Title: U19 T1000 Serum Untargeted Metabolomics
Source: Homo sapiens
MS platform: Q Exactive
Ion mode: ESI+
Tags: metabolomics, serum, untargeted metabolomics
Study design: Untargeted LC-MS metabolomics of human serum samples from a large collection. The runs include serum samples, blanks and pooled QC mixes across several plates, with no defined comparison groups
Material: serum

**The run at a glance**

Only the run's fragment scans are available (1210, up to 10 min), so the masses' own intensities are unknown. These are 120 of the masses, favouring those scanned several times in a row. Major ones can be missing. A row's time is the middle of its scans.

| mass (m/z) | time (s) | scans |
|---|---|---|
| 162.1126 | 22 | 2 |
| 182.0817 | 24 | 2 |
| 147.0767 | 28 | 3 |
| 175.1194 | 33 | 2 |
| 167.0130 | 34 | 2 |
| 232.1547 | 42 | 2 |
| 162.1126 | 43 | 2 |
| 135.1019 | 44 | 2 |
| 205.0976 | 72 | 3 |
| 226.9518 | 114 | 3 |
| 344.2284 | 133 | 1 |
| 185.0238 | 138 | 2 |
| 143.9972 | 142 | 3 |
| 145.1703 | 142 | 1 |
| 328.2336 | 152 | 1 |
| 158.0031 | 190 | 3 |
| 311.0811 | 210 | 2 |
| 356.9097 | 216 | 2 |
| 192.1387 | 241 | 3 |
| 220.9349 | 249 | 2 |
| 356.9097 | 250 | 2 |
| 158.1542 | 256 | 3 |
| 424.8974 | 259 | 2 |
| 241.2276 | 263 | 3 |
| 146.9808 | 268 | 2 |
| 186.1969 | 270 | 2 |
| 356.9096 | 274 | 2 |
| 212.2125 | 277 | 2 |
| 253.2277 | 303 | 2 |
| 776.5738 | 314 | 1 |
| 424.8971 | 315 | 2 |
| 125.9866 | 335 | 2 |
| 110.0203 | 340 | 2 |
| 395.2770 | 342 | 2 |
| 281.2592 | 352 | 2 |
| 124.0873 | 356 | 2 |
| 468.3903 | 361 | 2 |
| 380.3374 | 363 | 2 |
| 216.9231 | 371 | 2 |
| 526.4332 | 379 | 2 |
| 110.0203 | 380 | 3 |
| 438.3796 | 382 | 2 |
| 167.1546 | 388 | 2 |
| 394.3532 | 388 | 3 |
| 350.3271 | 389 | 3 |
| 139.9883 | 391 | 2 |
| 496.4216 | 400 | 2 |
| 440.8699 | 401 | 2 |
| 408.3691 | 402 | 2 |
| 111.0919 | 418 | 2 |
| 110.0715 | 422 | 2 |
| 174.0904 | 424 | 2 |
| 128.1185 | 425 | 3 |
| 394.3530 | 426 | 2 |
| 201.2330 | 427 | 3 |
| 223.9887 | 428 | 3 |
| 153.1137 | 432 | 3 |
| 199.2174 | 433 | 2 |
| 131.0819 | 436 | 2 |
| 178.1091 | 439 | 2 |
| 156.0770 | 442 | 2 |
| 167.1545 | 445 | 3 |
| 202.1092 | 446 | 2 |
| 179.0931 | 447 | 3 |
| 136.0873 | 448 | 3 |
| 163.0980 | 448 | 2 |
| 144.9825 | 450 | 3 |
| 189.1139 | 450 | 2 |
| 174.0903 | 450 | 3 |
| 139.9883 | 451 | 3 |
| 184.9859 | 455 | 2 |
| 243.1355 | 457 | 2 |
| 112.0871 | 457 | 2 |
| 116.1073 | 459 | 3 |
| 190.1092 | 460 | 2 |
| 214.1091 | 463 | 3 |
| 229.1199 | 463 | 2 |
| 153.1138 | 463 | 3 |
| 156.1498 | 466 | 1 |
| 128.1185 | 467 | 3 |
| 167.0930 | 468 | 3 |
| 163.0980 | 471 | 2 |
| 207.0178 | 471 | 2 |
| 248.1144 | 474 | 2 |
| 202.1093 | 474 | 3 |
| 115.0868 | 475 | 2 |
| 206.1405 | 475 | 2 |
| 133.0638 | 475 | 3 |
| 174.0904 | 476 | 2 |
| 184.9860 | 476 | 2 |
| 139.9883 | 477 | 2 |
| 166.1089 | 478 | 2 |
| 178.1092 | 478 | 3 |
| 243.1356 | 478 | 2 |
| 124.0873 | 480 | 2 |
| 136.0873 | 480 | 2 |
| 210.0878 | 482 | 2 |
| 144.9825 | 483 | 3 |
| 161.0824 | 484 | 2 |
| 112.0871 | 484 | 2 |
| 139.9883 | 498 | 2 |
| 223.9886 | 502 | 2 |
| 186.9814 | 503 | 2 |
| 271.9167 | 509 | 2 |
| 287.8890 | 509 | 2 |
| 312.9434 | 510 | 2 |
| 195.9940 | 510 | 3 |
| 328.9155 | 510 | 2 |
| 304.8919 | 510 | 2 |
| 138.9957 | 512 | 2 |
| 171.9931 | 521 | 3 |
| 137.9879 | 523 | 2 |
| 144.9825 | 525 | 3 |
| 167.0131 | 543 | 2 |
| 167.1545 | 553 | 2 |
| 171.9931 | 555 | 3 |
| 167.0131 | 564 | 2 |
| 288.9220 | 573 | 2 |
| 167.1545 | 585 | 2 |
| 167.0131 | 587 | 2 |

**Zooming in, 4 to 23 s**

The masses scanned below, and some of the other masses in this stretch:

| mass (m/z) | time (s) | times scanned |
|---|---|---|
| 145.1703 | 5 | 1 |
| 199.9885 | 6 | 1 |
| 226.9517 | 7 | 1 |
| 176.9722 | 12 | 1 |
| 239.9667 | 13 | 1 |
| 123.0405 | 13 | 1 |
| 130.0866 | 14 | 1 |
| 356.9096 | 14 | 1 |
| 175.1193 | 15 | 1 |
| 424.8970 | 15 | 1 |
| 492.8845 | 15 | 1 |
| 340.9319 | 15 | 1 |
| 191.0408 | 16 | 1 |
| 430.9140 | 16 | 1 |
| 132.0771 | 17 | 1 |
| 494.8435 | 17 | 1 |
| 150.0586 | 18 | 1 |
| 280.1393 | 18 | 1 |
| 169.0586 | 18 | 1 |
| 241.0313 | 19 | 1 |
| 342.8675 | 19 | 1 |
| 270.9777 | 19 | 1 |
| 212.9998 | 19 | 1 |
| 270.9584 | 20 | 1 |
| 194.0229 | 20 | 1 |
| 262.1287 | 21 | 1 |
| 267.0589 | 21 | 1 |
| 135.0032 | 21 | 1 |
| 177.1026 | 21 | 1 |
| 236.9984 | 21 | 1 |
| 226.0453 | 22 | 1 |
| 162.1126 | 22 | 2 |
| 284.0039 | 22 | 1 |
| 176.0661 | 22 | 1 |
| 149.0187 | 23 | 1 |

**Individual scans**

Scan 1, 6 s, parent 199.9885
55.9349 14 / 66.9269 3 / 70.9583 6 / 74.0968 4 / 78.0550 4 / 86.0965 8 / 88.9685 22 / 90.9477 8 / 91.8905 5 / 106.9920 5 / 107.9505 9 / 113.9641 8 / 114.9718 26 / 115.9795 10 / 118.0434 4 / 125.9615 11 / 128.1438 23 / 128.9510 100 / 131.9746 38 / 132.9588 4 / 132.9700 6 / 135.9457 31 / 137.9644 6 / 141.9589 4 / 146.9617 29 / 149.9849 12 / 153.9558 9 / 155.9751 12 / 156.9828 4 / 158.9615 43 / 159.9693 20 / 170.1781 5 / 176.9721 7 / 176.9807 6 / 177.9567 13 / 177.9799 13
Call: Reads as inorganic or metal-containing ion.

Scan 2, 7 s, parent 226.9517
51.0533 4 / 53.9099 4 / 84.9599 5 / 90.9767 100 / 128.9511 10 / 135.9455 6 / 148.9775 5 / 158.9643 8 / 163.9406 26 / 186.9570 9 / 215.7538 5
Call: Reads as salt cluster ion.

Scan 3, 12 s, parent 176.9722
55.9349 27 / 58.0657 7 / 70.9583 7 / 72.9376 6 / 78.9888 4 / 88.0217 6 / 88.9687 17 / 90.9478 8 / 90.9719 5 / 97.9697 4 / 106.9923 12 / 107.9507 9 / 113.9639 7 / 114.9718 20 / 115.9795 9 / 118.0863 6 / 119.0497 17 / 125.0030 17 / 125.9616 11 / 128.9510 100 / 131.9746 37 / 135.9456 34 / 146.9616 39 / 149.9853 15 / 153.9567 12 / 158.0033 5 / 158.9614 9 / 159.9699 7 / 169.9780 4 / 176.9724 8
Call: Reads as inorganic or metal-containing ion.

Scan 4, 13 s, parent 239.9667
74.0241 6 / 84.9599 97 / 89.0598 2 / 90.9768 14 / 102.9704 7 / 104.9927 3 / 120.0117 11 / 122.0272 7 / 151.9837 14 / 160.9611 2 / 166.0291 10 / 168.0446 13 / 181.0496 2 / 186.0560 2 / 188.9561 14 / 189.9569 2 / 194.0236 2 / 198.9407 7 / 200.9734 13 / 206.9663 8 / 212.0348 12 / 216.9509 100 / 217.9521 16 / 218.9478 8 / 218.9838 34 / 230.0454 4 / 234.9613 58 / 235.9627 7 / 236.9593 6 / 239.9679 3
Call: Reads as inorganic or metal-containing ion.

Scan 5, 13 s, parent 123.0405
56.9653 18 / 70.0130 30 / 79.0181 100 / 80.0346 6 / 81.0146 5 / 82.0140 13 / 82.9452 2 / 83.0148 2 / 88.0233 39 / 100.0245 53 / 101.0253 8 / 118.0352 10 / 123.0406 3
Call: Probably not a sample metabolite as such: magnesium adduct ion, MgC4H7N2O+. This scan alone may not settle the call.

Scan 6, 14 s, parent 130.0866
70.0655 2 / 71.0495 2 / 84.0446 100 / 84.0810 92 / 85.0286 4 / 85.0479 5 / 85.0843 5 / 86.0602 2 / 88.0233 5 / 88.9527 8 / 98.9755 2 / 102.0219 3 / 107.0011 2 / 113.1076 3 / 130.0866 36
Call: Precursor loses CH2O2 to 84.0810, C2H6O to 84.0446. Assigned ions: 85.0286 C4H5O2+, 84.0810 C5H10N+, 84.0446 C4H6NO+. [M+H]+ of C6H11NO2; best candidate, uncertain: Pipecolic acid, O=C(O)C1CCCCN1. Class: Carboxylic acids and derivatives.
Chance of each structure for C6H11NO2 [M+H]+: Pipecolic acid, O=C(O)C1CCCCN1 68%; none of these 32%

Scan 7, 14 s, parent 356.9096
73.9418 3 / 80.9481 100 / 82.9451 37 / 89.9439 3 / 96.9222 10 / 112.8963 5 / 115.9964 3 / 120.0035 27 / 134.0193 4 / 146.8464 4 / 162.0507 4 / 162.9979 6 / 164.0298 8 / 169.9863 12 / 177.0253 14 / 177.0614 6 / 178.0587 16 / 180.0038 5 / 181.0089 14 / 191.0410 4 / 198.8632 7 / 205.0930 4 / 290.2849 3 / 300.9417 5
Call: Reads as inorganic or metal-containing ion. This scan alone may not settle the call.

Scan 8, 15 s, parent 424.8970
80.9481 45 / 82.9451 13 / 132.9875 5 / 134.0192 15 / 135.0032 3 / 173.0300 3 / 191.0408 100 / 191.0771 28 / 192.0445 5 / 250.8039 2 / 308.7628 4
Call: Reads as inorganic or metal-containing ion. This scan alone may not settle the call.

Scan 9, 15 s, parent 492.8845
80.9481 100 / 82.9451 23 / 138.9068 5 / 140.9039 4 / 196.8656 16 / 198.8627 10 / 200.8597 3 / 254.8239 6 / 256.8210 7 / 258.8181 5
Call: Reads as inorganic or metal-containing ion.

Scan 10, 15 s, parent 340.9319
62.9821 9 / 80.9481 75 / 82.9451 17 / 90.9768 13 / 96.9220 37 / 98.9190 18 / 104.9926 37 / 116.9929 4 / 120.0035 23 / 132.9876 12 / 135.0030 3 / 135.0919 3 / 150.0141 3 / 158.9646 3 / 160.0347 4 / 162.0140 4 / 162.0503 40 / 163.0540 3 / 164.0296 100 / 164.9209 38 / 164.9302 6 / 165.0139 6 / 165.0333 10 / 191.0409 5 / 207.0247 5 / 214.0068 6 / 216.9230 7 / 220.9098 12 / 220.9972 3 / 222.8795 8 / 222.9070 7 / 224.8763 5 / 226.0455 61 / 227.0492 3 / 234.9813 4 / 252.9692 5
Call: Reads as inorganic or metal-containing ion. This scan alone may not settle the call.

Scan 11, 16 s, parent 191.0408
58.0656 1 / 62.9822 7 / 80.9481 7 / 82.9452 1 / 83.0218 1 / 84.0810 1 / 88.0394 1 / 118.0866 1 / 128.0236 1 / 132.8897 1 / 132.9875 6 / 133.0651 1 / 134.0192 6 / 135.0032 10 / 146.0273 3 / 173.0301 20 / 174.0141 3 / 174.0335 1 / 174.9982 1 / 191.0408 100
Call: Precursor loses NH3 to 174.0141, H2O to 173.0301.

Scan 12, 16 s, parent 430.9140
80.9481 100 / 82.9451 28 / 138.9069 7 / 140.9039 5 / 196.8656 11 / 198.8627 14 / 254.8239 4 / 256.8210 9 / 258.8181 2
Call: Reads as salt cluster ion.

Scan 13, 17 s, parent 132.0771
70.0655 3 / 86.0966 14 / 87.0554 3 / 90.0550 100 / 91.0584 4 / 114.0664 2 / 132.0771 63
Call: [M+H]+ of C4H9N3O2, probably Creatine, CN(CC(=O)O)C(=N)N. Class: Carboxylic acids and derivatives.
Chance of each structure for C4H9N3O2 [M+H]+: Creatine, CN(CC(=O)O)C(=N)N 89%; none of these 11%

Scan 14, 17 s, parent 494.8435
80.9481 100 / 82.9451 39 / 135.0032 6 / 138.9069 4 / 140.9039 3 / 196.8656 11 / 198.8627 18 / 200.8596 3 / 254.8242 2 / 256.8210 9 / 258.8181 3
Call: Reads as inorganic or metal-containing ion.

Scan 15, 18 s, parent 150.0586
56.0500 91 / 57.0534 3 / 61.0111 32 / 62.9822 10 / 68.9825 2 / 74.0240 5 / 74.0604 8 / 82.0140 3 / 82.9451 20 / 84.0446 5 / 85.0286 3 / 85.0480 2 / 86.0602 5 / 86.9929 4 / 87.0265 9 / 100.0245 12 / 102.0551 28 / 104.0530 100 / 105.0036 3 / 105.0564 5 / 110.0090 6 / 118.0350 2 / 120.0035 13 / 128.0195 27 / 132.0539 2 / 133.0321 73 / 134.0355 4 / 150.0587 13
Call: Peaks explained: 133.0321 C5H9O2S+, 104.0530 C4H10NS+, 61.0111 C2H5S+, 56.0500 C3H6N+. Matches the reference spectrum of Methionine. Formula C5H11NO2S, ion [M+H]+, structure CSCCC(N)C(=O)O.

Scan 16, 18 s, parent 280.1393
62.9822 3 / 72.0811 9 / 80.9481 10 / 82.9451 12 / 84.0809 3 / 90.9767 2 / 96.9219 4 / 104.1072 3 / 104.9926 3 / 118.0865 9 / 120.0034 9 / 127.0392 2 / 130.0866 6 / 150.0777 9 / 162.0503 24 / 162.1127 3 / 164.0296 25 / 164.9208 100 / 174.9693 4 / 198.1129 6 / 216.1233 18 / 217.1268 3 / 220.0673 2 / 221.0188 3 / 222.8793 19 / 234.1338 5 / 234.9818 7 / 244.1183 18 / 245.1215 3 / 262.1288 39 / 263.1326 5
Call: Precursor loses H2O to 262.1288, 2 H2O to 244.1183, CH2O2 + H2O to 216.1233. Fragment formulas: 262.1288 C11H20NO6+, 216.1233 C10H18NO4+. C11H22NO7+; most likely C11H21NO7 as [M+H]+. No structure assigned. Much of the strong signal is not assigned to this ion.

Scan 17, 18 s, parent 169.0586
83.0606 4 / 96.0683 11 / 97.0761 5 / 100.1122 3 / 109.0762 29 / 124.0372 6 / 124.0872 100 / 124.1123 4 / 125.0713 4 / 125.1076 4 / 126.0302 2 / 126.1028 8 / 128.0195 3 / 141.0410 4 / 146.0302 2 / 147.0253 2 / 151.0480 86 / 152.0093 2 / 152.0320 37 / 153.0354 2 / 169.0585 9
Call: Precursor loses NH3 to 152.0320, H2O to 151.0480. Assigned product ions: 152.0320 C5H7NNaO3+, 151.0480 C5H8N2NaO2+. Composition C5H10N2NaO3+; not identified further. Class: Carboxylic acids and derivatives.

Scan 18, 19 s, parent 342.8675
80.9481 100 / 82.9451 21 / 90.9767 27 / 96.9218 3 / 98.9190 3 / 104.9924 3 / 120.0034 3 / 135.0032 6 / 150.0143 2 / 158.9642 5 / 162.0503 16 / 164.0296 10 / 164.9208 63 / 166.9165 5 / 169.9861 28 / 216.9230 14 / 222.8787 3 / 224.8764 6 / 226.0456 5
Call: Reads as inorganic or metal-containing ion.

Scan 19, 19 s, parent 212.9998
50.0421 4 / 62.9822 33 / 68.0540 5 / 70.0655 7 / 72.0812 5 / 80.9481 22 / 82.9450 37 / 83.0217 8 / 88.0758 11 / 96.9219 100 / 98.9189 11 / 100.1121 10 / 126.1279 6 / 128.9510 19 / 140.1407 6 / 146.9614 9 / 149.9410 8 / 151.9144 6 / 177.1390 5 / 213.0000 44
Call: Reads as inorganic or metal-containing ion.

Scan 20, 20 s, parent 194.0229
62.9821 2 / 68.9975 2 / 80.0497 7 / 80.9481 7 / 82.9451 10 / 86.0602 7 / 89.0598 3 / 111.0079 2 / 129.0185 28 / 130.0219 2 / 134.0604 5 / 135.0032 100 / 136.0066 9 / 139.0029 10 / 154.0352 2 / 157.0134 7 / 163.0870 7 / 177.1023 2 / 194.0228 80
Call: Appears at about the same time as scan 15, and the two masses fit one molecule, C5H11NO2S, as [M+H]+ there and [M+2Na-H]+ here. Going by this scan only: Fragments with one fitting formula: 129.0185 C5H5O4+, 86.0602 C4H8NO+, 80.0497 C5H6N+.

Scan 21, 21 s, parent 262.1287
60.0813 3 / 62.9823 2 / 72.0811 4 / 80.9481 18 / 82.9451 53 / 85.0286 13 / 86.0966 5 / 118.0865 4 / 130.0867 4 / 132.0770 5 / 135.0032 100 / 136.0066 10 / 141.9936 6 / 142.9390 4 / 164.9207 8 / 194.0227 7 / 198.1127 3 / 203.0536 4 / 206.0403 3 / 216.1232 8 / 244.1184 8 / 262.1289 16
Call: Appears at about the same time as scan 16, and the two masses fit one molecule, C11H21NO7, as [M+H]+ there and [M+H-H2O]+ here. That would make the ion C11H20NO6+.

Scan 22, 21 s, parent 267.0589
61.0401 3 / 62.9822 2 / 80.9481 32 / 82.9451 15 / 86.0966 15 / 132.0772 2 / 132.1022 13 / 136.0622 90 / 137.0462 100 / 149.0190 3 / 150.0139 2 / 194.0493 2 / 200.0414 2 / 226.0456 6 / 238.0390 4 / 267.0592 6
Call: Tentative composition C9H12N2NaO6+. Another ion of the same compound would help confirm this.

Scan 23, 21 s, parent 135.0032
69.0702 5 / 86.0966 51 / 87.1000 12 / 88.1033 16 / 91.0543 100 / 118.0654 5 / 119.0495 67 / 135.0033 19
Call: No confident match or formula.

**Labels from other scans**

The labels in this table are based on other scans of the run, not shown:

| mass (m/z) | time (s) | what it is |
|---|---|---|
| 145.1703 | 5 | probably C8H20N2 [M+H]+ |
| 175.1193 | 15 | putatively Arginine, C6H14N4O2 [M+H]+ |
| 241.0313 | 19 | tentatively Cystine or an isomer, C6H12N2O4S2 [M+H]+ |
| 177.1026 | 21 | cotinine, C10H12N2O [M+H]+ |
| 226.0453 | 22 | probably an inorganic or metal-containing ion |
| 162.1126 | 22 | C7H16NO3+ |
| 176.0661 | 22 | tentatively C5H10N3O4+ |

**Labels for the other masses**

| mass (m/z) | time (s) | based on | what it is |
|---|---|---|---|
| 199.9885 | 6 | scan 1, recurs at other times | probably an inorganic or metal-containing ion (perhaps background, or a peak's tail) |
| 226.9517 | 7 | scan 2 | probably a salt cluster ion |
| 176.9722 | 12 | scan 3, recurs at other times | probably an inorganic or metal-containing ion (perhaps background, or a peak's tail) |
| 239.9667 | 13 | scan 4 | probably an inorganic or metal-containing ion |
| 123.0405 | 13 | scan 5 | probably a magnesium adduct ion |
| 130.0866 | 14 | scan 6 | tentatively Pipecolic acid, C6H11NO2 [M+H]+ |
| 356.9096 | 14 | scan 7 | probably an inorganic or metal-containing ion |
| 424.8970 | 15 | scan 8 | probably an inorganic or metal-containing ion |
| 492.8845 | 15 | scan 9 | probably an inorganic or metal-containing ion |
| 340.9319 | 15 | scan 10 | probably an inorganic or metal-containing ion |
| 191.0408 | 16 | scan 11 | unlabelled |
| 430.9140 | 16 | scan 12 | probably a salt cluster ion |
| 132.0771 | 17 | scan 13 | likely Creatine, C4H9N3O2 [M+H]+ |
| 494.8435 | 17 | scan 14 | probably an inorganic or metal-containing ion |
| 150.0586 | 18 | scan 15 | putatively Methionine, C5H11NO2S [M+H]+ |
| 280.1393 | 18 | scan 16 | probably C11H21NO7 [M+H]+ (the spectrum may be mixed) |
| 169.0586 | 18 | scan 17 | C5H10N2NaO3+ |
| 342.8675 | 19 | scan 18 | probably an inorganic or metal-containing ion |
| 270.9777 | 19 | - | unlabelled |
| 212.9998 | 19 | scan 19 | probably an inorganic or metal-containing ion |
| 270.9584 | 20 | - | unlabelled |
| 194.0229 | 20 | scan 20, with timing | probably [M+2Na-H]+ of the molecule that gives 150.0586 (putatively Methionine) |
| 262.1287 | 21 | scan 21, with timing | probably [M+H-H2O]+ of the molecule that gives 280.1393 (C11H21NO7) |
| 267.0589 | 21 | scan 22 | tentatively C9H12N2NaO6+ |
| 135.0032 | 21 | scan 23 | unlabelled |
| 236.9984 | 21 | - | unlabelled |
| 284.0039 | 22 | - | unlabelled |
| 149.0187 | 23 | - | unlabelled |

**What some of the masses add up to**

- At 18 s, 2 masses probably come from one molecule, putatively Methionine (C5H11NO2S): 150.0586 [M+H]+ and 194.0229 [M+2Na-H]+.
- At 18 s, 2 masses probably come from one molecule, C11H21NO7: 280.1393 [M+H]+ and 262.1287 [M+H-H2O]+.